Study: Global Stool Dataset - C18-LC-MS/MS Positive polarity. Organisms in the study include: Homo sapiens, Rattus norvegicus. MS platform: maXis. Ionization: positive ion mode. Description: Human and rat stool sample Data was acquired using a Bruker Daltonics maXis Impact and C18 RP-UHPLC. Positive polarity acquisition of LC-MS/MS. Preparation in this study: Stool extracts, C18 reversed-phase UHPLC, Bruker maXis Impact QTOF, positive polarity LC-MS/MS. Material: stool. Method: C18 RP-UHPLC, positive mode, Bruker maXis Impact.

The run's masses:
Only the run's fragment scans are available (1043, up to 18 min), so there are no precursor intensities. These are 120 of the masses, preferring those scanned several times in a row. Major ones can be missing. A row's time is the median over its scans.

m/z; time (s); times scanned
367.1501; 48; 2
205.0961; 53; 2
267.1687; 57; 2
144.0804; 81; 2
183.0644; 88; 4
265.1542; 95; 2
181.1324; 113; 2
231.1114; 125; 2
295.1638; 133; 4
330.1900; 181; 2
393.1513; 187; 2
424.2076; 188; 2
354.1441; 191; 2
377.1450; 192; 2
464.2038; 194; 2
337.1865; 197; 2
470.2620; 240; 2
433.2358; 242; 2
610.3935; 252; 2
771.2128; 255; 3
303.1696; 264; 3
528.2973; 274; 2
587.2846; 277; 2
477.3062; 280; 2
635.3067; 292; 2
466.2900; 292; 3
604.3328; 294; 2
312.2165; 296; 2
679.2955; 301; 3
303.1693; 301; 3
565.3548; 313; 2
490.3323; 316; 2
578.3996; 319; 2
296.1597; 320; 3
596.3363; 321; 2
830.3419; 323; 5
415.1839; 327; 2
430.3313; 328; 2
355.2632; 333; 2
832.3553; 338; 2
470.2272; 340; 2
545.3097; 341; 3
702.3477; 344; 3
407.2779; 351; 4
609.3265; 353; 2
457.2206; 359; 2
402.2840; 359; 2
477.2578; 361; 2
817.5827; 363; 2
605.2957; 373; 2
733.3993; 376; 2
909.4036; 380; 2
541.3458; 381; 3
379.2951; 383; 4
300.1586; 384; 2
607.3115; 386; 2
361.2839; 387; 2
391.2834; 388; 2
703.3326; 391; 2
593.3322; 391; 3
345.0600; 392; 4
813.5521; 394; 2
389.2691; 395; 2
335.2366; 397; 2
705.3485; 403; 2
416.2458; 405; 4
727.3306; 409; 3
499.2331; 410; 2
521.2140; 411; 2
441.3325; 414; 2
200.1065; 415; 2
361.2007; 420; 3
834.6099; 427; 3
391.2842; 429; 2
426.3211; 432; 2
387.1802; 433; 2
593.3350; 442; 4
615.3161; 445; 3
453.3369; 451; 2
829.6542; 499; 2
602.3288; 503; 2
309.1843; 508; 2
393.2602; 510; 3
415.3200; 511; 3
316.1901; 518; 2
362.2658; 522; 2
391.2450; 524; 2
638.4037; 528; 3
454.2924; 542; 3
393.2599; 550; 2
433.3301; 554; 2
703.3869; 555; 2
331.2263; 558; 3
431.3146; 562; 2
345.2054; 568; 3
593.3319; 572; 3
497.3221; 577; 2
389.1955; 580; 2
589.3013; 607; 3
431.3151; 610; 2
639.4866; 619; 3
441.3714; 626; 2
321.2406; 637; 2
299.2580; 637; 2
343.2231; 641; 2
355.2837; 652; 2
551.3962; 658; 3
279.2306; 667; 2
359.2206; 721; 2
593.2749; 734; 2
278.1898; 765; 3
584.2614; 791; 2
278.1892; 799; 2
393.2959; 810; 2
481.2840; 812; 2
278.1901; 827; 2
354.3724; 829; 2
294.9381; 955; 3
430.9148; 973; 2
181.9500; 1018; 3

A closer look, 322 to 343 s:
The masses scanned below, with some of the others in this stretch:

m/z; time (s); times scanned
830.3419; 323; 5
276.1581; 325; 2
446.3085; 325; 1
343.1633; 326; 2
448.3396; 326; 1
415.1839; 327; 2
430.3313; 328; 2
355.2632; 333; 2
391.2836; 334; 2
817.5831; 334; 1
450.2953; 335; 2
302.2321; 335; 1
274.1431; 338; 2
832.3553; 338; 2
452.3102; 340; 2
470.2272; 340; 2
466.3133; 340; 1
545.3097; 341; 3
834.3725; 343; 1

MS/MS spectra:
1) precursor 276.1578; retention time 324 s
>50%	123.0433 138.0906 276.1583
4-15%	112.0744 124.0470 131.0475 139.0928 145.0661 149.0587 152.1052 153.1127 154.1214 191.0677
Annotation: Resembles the [M+H]+ spectrum of Piperanine (O=C(C=CCCc1ccc2c(c1)OCO2)N1CCCCC1, m/z 288.1594); the precursor differs by -C. That gives C16H21NO3 ([M+H]+). The formula is firmer than the structure.
Peaks: 276.1583 C16H22NO3+ (precursor) | 154.1214 C9H16NO+ | 152.1052 C9H14NO+ | 149.0587 C9H9O2+ | 138.0906 C8H12NO+ | 131.0475 C9H7O+ | 123.0433 C7H7O2+ | 112.0744 C6H10NO+

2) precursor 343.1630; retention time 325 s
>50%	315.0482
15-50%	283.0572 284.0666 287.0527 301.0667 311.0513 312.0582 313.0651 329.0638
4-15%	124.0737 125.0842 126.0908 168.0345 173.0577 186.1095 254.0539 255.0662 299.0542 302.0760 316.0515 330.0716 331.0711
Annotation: Likely metal adduct ion. Estimated probability 0.60.

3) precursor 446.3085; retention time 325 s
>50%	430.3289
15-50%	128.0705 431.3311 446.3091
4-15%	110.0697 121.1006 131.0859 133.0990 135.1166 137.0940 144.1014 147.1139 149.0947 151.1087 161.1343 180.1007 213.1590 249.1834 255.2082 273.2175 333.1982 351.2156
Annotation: Small ions: 131.0859 C10H11+, 121.1006 C9H13+.

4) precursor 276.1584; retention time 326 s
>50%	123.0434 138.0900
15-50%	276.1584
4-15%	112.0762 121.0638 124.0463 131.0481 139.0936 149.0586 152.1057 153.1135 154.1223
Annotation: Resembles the [M+H]+ spectrum of Piperanine (O=C(C=CCCc1ccc2c(c1)OCO2)N1CCCCC1, m/z 288.1594); the precursor differs by -C. So [M+H]+ of C16H21NO3. The formula is firmer than the structure.
Peaks: 276.1584 C16H22NO3+ (precursor) | 154.1223 C9H16NO+ | 152.1057 C9H14NO+ | 149.0586 C9H9O2+ | 138.0900 C8H12NO+ | 131.0481 C9H7O+ | 123.0434 C7H7O2+ | 112.0762 C6H10NO+

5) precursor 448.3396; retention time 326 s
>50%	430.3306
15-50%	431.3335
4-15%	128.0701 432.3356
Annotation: The ion is C27H46NO4+. Estimated probability 1.00.
Peaks: 430.3306 C27H44NO3+ loss of H2O | 128.0701 C6H10NO2+

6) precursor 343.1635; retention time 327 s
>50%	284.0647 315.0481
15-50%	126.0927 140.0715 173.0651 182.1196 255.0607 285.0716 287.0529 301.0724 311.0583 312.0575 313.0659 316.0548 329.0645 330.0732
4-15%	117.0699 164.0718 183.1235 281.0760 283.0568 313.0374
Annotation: Tentative composition C19H23N2O4+. This scan alone may not settle the call. Some main peaks are unassigned, so the spectrum may be mixed.

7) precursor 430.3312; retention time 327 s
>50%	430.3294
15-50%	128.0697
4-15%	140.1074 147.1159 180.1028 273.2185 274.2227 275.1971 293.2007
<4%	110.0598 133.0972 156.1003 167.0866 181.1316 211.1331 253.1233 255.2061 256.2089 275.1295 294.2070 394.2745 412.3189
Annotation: The ion is C27H44NO3+. Estimated probability 0.97.
Peaks: 430.3294 C27H44NO3+ (precursor) | 412.3189 C27H42NO2+ loss of H2O | 294.2070 C17H28NO3+ | 273.2185 C19H29O+ | 211.1331 C12H19O3+ | 156.1003 C8H14NO2+ | 147.1159 C11H15+ | 140.1074 C8H14NO+ | 128.0697 C6H10NO2+ | 110.0598 C6H8NO+

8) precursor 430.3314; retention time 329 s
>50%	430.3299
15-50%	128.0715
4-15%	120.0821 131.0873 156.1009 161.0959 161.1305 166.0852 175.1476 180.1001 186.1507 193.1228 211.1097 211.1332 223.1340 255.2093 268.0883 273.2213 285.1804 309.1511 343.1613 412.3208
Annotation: The ion is C27H44NO3+.

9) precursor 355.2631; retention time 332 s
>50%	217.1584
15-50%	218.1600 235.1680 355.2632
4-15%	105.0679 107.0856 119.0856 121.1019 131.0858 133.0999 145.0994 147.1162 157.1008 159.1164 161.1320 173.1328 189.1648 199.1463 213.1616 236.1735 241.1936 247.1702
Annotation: The ion is C24H35O2+. Estimated probability 0.99. Likely class: Steroids and steroid derivatives. May be an in-source fragment.
Peaks: 355.2632 C24H35O2+ (precursor) | 241.1936 C18H25+ | 235.1680 C15H23O2+ | 217.1584 C15H21O+ | 213.1616 C16H21+ | 199.1463 C15H19+ | 173.1328 C13H17+ | 161.1320 C12H17+ | 159.1164 C12H15+ | 157.1008 C12H13+ | 147.1162 C11H15+ | 145.0994 C11H13+ | 133.0999 C10H13+ | 131.0858 C10H11+ | 119.0856 C9H11+ | 107.0856 C8H11+

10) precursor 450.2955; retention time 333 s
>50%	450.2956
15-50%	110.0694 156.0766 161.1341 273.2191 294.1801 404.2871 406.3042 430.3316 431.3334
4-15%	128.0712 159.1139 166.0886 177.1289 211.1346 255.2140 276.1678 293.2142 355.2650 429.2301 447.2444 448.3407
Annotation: Neutral losses: CO2 to 406.3042, CH2O2 to 404.2871.

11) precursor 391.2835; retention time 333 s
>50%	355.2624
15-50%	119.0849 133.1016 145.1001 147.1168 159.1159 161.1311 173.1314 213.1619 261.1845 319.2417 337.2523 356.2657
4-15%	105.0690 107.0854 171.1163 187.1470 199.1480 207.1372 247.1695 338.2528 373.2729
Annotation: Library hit: cholic acid; C24H40O5; [M+H-H2O]+; CC(CCC(=O)O)C1CCC2C3C(O)CC4CC(O)CCC4(C)C3CC(O)C12C. Could also be 3a,4b,7a-trihydroxy-5b-cholanoic acid (CC(CCC(=O)O)C1CCC2C3C(O)CC4C(O)C(O)CCC4(C)C3CCC12C). Belongs to Lipids and lipid-like molecules / Steroids and steroid derivatives.
Peaks: 373.2729 C24H37O3+ loss of H2O | 355.2624 C24H35O2+ loss of 2 H2O | 337.2523 C24H33O+ loss of 3 H2O | 319.2417 C24H31+ | 261.1845 C17H25O2+ | 247.1695 C16H23O2+ | 213.1619 C16H21+ | 207.1372 C13H19O2+ | 199.1480 C15H19+ | 187.1470 C14H19+ | 173.1314 C13H17+ | 171.1163 C13H15+ | 161.1311 C12H17+ | 159.1159 C12H15+ | 147.1168 C11H15+ | 145.1001 C11H13+ | 133.1016 C10H13+ | 119.0849 C9H11+ | 107.0854 C8H11+ | 105.0690 C8H9+

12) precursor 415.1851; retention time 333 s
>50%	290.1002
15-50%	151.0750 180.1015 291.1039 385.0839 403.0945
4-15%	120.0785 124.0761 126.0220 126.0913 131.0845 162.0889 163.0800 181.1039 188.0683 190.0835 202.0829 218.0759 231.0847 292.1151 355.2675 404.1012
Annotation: Small ions: 126.0913 C7H12NO+, 124.0761 C7H10NO+.

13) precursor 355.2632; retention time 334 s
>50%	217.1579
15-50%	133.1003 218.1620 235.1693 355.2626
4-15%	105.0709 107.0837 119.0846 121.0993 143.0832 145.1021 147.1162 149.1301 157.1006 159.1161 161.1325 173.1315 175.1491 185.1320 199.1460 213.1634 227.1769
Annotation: The ion is C24H35O2+. May be an in-source fragment. Estimated probability 0.99.
Peaks: 355.2626 C24H35O2+ (precursor) | 235.1693 C15H23O2+ | 227.1769 C17H23+ | 217.1579 C15H21O+ | 213.1634 C16H21+ | 199.1460 C15H19+ | 185.1320 C14H17+ | 173.1315 C13H17+ | 161.1325 C12H17+ | 159.1161 C12H15+ | 157.1006 C12H13+ | 147.1162 C11H15+ | 133.1003 C10H13+ | 119.0846 C9H11+

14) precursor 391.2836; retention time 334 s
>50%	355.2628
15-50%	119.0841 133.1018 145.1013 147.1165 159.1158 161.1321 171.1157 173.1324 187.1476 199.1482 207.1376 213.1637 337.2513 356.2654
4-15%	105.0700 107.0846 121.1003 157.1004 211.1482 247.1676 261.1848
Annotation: [M+H-H2O]+, C24H40O5, C1(C(C)CCC(=O)O)CCC2C3C(O)CC4CC(O)CCC4(C)C3CC(O)C12C, cholic acid [level 2] The isomer Muricholic acid (CC(CCC(=O)O)C1CCC2C3C(O)C(O)C4CC(O)CCC4(C)C3CCC12C) fits about as well.
Peaks: 355.2628 C24H35O2+ loss of 2 H2O | 337.2513 C24H33O+ loss of 3 H2O | 261.1848 C17H25O2+ | 247.1676 C16H23O2+ | 213.1637 C16H21+ | 211.1482 C16H19+ | 207.1376 C13H19O2+ | 199.1482 C15H19+ | 187.1476 C14H19+ | 173.1324 C13H17+ | 171.1157 C13H15+ | 161.1321 C12H17+ | 159.1158 C12H15+ | 157.1004 C12H13+ | 147.1165 C11H15+ | 145.1013 C11H13+ | 121.1003 C9H13+ | 119.0841 C9H11+ | 107.0846 C8H11+ | 105.0700 C8H9+

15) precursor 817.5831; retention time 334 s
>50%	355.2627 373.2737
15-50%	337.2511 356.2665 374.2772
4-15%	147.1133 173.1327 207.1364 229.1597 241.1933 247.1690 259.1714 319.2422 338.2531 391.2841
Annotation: Comes out with scan 11, and the two masses fit one molecule, C24H40O5, as [M+H-H2O]+ there and [2M+H]+ here. So this ion is probably C48H81O10+.
Peaks: 391.2841 C24H39O4+ | 373.2737 C24H37O3+ | 355.2627 C24H35O2+ | 337.2511 C24H33O+ | 319.2422 C24H31+ | 247.1690 C16H23O2+ | 241.1933 C18H25+ | 207.1364 C13H19O2+ | 173.1327 C13H17+

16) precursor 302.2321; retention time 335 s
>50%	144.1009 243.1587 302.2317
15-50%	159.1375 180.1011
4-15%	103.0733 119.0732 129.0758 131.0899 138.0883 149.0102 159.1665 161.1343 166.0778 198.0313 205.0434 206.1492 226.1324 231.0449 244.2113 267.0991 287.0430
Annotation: Tentative composition C16H32NO4+. Estimated probability 0.56.
Peaks: 302.2317 C16H32NO4+ (precursor) | 243.1587 C13H23O4+ loss of C3H9N | 159.1375 C9H19O2+ | 144.1009 C7H14NO2+

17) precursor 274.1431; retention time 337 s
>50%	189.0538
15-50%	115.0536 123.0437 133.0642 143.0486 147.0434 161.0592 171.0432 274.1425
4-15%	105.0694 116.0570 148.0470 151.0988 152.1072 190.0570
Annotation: The ion is C16H20NO3+. Estimated probability 1.00.
Peaks: 274.1425 C16H20NO3+ (precursor) | 189.0538 C11H9O3+ loss of C5H11N | 171.0432 C11H7O2+ | 161.0592 C10H9O2+ | 152.1072 C9H14NO+ | 147.0434 C9H7O2+ | 143.0486 C10H7O+ | 133.0642 C9H9O+ | 123.0437 C7H7O2+ | 115.0536 C9H7+ | 105.0694 C8H9+

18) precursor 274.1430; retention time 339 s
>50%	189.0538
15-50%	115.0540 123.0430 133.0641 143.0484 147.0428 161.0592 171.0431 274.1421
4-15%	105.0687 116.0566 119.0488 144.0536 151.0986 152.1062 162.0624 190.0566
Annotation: The ion is C16H20NO3+. Estimated probability 1.00.
Peaks: 274.1421 C16H20NO3+ (precursor) | 189.0538 C11H9O3+ loss of C5H11N | 171.0431 C11H7O2+ | 161.0592 C10H9O2+ | 152.1062 C9H14NO+ | 147.0428 C9H7O2+ | 143.0484 C10H7O+ | 133.0641 C9H9O+ | 123.0430 C7H7O2+ | 119.0488 C8H7O+ | 115.0540 C9H7+ | 105.0687 C8H9+

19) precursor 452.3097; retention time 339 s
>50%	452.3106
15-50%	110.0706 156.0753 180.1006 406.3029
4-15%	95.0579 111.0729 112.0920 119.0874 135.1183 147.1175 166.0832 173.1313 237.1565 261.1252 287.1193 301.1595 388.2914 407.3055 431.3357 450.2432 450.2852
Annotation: C24H42N3O5+; most likely C24H41N3O5 as [M+H]+. No structure assigned. Estimated probability 0.88. Likely class: Carboxylic acids and derivatives. This scan alone may not settle the call.
Peaks: 452.3106 C24H42N3O5+ (precursor) | 406.3029 C23H40N3O3+ loss of CH2O2 | 180.1006 C10H14NO2+ | 173.1313 C13H17+ | 156.0753 C6H10N3O2+ | 110.0706 C5H8N3+
Possible structures for C24H41N3O5 [M+H]+ (probability): 11% O=C(O)CCCCCCCCCCCCCCCCC(=O)NC(Cc1cnc[nH]1)C(=O)O (in silico) | 4% O=C(CCCCCCCC1OC1CCCCCCCCO)NC(Cc1cnc[nH]1)C(=O)O (in silico) | 85% none of these

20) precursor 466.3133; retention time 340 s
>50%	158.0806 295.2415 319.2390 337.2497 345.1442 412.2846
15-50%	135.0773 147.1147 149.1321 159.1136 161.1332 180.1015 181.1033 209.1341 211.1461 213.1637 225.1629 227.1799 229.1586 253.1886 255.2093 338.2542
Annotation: Tentative composition C26H44NO6+. Estimated probability 0.80. Likely class: Steroids and steroid derivatives.
Peaks: 412.2846 C26H38NO3+ loss of 3 H2O | 337.2497 C24H33O+ | 319.2390 C24H31+ | 255.2093 C19H27+ | 229.1586 C16H21O+ | 227.1799 C17H23+ | 225.1629 C17H21+ | 213.1637 C16H21+ | 211.1461 C16H19+ | 180.1015 C10H14NO2+ | 158.0806 C7H12NO3+ | 149.1321 C11H17+

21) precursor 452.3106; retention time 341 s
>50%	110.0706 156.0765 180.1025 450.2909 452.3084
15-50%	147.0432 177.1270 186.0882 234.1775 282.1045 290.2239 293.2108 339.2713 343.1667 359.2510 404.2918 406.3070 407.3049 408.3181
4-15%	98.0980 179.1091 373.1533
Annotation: Tentative composition C24H42N3O5+. Estimated probability 0.56.
Peaks: 452.3084 C24H42N3O5+ (precursor) | 408.3181 C23H42N3O3+ loss of CO2 | 406.3070 C23H40N3O3+ loss of CH2O2 | 404.2918 C23H38N3O3+ loss of CH4O2 | 359.2510 C18H35N2O5+ loss of C6H7N | 293.2108 C18H29O3+ | 290.2239 C19H30O2+• | 177.1270 C12H17O+ | 156.0765 C6H10N3O2+ | 147.0432 C9H7O2+ | 110.0706 C5H8N3+
Possible structures for C24H41N3O5 [M+H]+ (probability): 11% O=C(O)CCCCCCCCCCCCCCCCC(=O)NC(Cc1cnc[nH]1)C(=O)O (in silico) | 89% none of these

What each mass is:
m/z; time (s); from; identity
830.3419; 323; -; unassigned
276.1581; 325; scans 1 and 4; probably C16H21NO3 [M+H]+
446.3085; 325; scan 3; unassigned
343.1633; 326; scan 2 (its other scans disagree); probably a metal adduct ion
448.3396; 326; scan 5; C27H46NO4+
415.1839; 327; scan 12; unassigned
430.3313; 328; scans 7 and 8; C27H44NO3+
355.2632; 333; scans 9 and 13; C24H35O2+
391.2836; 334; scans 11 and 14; putatively cholic acid or an isomer, C24H40O5 [M+H-H2O]+
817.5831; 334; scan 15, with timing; probably [2M+H]+ of the molecule that gives 391.2836 (putatively cholic acid or an isomer)
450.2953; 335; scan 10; unassigned
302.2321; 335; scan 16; tentatively C16H32NO4+
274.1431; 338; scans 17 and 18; C16H20NO3+
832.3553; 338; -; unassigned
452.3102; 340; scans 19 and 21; probably C24H41N3O5 [M+H]+
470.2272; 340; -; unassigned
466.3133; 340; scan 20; tentatively C26H44NO6+
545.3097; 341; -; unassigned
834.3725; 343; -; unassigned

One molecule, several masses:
- At 334 s, 2 masses probably come from one molecule, putatively cholic acid or an isomer (C24H40O5): 391.2836 [M+H-H2O]+ and 817.5831 [2M+H]+.